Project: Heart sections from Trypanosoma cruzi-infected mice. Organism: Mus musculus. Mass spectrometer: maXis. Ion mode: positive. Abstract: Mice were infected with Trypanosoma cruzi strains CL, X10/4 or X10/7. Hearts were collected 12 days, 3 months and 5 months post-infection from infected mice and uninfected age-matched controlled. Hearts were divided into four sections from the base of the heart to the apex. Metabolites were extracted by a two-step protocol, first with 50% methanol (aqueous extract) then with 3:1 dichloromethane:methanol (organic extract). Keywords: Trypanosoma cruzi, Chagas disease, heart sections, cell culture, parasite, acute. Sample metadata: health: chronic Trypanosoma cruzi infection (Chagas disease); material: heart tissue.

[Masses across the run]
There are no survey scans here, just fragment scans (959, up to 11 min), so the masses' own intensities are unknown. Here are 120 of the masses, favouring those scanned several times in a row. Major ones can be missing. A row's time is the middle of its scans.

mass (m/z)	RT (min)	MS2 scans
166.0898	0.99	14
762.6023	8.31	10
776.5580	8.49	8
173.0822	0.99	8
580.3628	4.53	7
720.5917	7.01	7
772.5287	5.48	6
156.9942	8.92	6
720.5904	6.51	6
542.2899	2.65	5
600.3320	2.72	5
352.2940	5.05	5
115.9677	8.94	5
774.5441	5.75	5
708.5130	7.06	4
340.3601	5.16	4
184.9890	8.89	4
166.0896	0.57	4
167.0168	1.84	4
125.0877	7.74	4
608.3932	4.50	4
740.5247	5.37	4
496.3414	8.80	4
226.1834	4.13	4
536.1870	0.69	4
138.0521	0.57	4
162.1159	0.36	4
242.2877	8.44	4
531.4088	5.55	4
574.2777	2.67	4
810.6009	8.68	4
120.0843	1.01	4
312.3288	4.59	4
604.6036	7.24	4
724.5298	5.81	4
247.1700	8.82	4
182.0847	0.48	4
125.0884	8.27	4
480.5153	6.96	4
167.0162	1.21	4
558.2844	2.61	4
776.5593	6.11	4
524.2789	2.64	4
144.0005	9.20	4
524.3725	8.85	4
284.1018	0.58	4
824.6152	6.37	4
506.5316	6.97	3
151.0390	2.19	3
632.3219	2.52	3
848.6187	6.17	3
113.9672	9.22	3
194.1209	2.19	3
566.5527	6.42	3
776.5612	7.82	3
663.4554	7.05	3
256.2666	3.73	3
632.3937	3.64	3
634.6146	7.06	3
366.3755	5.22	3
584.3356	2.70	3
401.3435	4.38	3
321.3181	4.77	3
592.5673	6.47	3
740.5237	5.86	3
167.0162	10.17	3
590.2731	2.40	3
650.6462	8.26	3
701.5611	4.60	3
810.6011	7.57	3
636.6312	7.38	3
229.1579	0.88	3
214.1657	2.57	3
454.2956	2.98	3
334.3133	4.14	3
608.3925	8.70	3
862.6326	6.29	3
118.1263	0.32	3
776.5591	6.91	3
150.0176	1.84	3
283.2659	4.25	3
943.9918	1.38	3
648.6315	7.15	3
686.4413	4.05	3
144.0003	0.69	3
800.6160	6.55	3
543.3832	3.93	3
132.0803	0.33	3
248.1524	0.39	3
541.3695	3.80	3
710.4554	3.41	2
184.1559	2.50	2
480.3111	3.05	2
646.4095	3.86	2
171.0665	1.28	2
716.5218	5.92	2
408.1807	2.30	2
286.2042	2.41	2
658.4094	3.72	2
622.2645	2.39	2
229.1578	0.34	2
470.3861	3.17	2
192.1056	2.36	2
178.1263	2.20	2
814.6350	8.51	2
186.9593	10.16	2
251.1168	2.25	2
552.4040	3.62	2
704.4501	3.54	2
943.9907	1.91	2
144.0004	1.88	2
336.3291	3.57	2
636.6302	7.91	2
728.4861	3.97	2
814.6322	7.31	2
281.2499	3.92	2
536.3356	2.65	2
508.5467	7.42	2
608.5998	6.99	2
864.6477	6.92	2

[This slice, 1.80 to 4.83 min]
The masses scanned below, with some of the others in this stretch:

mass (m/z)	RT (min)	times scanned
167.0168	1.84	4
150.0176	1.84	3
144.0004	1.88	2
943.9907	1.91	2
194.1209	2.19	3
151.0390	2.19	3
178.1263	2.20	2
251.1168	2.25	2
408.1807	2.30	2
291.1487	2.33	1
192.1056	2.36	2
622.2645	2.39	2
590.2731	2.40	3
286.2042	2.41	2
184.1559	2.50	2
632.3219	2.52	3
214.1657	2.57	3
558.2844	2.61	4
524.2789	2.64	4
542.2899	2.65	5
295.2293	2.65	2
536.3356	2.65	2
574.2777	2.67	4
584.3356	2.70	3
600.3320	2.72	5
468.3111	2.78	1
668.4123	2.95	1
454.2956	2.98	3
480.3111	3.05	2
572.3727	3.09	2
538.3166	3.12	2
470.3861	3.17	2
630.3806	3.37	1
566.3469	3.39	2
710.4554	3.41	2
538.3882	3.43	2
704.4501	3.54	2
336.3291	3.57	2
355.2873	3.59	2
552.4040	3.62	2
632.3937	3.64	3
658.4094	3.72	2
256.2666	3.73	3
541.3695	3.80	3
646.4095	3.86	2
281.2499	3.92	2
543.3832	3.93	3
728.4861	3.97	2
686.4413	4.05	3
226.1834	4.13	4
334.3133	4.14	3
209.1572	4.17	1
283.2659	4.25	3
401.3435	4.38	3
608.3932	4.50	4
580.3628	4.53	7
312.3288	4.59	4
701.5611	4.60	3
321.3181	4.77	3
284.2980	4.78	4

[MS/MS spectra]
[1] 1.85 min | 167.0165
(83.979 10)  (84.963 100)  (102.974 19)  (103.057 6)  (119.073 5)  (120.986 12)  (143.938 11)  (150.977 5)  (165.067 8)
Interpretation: Likely inorganic or metal-containing ion.

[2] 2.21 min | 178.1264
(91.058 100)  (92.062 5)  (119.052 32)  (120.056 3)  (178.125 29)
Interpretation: Tentative formulas, best first: C8H20NOS+, score 0.57. Top candidate: [M+H]+ of C8H19NOS. If C8H20NOS+: peaks explained: 119.052 C5H11OS+, 91.058 C4H11S+. Neutral losses: C3H9N to 119.052.

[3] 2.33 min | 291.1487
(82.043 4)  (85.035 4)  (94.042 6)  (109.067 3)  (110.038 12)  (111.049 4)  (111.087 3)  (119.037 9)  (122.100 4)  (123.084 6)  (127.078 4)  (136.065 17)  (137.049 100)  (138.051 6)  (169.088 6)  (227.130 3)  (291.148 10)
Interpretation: Best ion formula, uncertain: C14H19N4O3+. This scan alone may not settle the call. Some main peaks are unassigned, so the spectrum may be mixed.

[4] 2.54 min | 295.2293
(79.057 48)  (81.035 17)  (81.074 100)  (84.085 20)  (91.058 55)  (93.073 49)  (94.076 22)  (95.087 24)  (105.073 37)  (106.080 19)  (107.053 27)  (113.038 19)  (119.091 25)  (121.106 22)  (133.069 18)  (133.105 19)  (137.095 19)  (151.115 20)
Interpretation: Best ion formula, uncertain: C18H31O3+. Some main peaks are unassigned, so the spectrum may be mixed.

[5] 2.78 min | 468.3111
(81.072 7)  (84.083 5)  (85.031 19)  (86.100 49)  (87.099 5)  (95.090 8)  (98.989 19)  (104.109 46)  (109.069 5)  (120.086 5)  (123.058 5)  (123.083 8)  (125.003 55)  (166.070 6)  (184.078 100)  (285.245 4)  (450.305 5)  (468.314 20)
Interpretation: The ion is C22H47NO7P+. This scan alone may not settle the call. Some main peaks are unassigned, so the spectrum may be mixed.

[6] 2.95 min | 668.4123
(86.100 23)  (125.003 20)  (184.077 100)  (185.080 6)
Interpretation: Tentative formulas, best first: C32H63NO11P+, score 0.13.

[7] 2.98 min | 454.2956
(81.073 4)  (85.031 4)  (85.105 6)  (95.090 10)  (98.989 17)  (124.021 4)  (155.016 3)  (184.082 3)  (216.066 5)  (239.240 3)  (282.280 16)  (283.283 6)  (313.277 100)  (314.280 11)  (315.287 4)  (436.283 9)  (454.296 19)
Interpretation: [M+H]+ of LPE 16:0, C21H44NO7P (rule-based lipid annotation).
Peak formulas, by exact mass:
282.280 C18H36NO+ loss of C3H9O6P
315.287 C19H39O3+ loss of C2H6NO4P
436.283 C21H43NO6P+ loss of H2O

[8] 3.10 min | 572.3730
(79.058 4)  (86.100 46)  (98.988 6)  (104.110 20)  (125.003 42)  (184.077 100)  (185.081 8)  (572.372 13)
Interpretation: Lipid LPC 22:4 (C30H54NO7P, [M+H]+); chains and positions are not fixed.

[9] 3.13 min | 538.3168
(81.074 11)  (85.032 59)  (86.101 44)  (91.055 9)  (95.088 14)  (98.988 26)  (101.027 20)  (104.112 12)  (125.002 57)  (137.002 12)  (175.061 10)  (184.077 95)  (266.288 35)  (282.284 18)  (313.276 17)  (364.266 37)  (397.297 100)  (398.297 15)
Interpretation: The ion is C25H49NO9P+. Class: Glycerophospholipids.
Peak formulas, by exact mass:
91.055 C7H7+
175.061 C7H11O5+
364.266 C18H38NO6+ loss of C7H11O3P
397.297 C23H41O5+ loss of C2H8NO4P

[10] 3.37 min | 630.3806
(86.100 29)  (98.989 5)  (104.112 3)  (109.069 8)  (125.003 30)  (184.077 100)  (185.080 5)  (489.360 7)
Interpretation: Best ion formula, uncertain: C30H58NNaO9P+. Another ion of the same compound would help confirm this.

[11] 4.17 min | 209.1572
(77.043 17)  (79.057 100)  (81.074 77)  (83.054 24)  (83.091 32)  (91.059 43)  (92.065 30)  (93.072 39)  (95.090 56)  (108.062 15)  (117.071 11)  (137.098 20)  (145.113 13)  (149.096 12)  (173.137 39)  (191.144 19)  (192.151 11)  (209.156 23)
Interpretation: Neutral losses: 2 H2O to 173.137.

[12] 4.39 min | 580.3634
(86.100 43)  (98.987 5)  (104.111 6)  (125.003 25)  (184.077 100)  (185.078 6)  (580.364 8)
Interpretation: A weak lead: PC 20:1;O, C28H54NO9P, [M+H]+. This scan alone may not settle the call.

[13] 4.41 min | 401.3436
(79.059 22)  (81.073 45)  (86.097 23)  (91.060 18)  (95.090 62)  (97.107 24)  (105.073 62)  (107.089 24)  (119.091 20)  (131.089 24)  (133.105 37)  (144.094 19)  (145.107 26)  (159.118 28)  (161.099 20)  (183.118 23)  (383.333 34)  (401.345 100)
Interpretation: Neutral losses: H2O to 383.333.

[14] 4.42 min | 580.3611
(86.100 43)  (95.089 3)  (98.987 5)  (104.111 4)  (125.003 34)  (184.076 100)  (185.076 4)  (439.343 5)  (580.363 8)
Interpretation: Best ion formula, uncertain: C28H55NO9P+. This scan alone may not settle the call.
Peak formulas, by exact mass:
439.343 C26H47O5+ loss of C2H8NO4P
580.363 C28H55NO9P+ (precursor)

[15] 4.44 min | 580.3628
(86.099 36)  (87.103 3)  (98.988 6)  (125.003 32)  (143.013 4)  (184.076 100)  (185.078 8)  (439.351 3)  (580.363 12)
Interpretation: Ion C28H55NO9P+, likely [M+H]+ of C28H54NO9P; structure open.

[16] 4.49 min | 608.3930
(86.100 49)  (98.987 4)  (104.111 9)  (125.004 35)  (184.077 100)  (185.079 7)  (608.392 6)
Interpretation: A weak lead: PC 22:1;O, C30H58NO9P, [M+H]+.

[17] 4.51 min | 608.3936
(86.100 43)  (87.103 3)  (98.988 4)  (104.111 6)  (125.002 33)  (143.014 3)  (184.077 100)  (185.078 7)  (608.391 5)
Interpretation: A weak lead: PC 22:1;O, C30H58NO9P, [M+H]+.

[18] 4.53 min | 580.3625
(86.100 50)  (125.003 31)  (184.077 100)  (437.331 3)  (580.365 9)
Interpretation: Ion C28H55NO9P+, likely [M+H]+ of C28H54NO9P; structure open. Class: Glycerophospholipids.

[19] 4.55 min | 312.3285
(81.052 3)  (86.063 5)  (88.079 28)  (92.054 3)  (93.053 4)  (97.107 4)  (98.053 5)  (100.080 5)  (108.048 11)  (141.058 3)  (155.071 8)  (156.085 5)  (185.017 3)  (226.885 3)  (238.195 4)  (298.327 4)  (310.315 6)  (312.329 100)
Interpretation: Best ion formula, uncertain: C20H42NO+. This scan alone may not settle the call.

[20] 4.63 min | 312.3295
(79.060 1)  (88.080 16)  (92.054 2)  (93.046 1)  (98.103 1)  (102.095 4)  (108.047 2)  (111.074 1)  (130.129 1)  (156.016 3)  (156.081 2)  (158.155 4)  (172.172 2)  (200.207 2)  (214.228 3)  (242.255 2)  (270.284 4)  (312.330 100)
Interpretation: No confident match or formula.

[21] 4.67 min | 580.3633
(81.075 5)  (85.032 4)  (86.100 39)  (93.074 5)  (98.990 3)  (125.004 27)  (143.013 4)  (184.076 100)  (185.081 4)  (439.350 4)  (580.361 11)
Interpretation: Ion C28H55NO9P+, likely [M+H]+ of C28H54NO9P; structure open. Class: Glycerophospholipids.

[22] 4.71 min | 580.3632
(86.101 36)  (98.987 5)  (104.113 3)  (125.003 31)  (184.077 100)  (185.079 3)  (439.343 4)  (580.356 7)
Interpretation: Ion C28H55NO9P+, likely [M+H]+ of C28H54NO9P; structure open. Class: Glycerophospholipids.

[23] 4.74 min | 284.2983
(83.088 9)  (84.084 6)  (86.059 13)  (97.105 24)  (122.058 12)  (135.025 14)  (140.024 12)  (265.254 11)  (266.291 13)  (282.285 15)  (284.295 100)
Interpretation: Best ion formula, uncertain: C18H38NO+. This scan alone may not settle the call.

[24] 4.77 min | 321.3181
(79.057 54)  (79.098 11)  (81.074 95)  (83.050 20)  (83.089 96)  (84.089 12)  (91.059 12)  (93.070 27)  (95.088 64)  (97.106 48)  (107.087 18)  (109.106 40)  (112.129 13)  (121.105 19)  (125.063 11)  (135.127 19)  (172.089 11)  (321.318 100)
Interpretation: Best ion formula, uncertain: C22H41O+. This scan alone may not settle the call. Some main peaks are unassigned, so the spectrum may be mixed.

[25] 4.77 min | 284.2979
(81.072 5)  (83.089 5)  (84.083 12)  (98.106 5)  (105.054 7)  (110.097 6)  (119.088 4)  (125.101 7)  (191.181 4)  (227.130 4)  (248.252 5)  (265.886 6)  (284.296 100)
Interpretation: The ion is C18H38NO+. This scan alone may not settle the call.

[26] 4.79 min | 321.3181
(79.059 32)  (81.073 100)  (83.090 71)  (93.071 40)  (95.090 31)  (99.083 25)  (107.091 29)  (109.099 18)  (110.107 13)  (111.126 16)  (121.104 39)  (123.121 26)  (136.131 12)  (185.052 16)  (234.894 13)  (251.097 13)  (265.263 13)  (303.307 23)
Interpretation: Neutral losses: H2O to 303.307.

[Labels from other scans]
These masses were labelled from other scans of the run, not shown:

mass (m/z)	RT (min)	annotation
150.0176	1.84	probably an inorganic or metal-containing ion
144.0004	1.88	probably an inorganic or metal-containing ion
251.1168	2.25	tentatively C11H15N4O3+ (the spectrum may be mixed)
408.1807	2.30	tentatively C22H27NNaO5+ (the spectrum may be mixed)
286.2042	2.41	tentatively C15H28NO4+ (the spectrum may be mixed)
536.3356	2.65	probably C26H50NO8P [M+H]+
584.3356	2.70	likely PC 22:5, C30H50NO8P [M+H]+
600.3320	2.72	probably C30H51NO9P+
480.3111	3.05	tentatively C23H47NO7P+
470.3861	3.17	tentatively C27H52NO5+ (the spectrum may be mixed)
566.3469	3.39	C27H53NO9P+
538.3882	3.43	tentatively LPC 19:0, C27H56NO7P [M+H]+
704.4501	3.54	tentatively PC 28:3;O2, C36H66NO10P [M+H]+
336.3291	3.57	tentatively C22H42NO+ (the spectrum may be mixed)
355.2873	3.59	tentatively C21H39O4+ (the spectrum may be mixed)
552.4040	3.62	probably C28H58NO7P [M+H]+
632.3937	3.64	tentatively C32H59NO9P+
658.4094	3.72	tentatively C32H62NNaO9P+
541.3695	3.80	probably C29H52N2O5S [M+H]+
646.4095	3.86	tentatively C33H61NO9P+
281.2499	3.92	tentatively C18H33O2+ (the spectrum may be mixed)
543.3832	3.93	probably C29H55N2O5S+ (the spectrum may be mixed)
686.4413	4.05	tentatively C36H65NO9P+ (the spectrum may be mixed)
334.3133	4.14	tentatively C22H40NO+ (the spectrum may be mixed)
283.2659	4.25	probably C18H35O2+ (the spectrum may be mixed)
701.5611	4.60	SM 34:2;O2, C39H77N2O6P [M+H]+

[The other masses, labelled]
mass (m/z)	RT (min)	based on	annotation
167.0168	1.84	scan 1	probably an inorganic or metal-containing ion
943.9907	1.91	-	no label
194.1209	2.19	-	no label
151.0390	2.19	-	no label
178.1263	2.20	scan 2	no label
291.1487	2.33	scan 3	tentatively C14H19N4O3+ (the spectrum may be mixed)
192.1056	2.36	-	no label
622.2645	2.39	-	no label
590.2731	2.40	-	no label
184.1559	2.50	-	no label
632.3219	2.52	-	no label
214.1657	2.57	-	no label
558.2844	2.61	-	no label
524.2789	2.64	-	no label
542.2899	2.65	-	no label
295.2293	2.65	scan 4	tentatively C18H31O3+ (the spectrum may be mixed)
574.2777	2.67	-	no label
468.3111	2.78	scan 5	probably C22H47NO7P+ (the spectrum may be mixed)
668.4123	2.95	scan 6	no label
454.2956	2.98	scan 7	LPE 16:0, C21H44NO7P [M+H]+
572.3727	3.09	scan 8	LPC 22:4, C30H54NO7P [M+H]+
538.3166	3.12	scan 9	C25H49NO9P+
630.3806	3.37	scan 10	tentatively C30H58NNaO9P+
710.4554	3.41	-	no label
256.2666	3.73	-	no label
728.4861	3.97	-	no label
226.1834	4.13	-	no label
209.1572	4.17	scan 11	no label
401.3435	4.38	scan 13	no label
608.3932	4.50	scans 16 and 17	tentatively PC 22:1;O, C30H58NO9P [M+H]+
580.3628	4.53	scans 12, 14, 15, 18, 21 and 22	tentatively PC 20:1;O, C28H54NO9P [M+H]+
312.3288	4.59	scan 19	tentatively C20H42NO+
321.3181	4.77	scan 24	tentatively C22H41O+ (the spectrum may be mixed)
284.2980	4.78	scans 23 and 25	tentatively C18H38NO+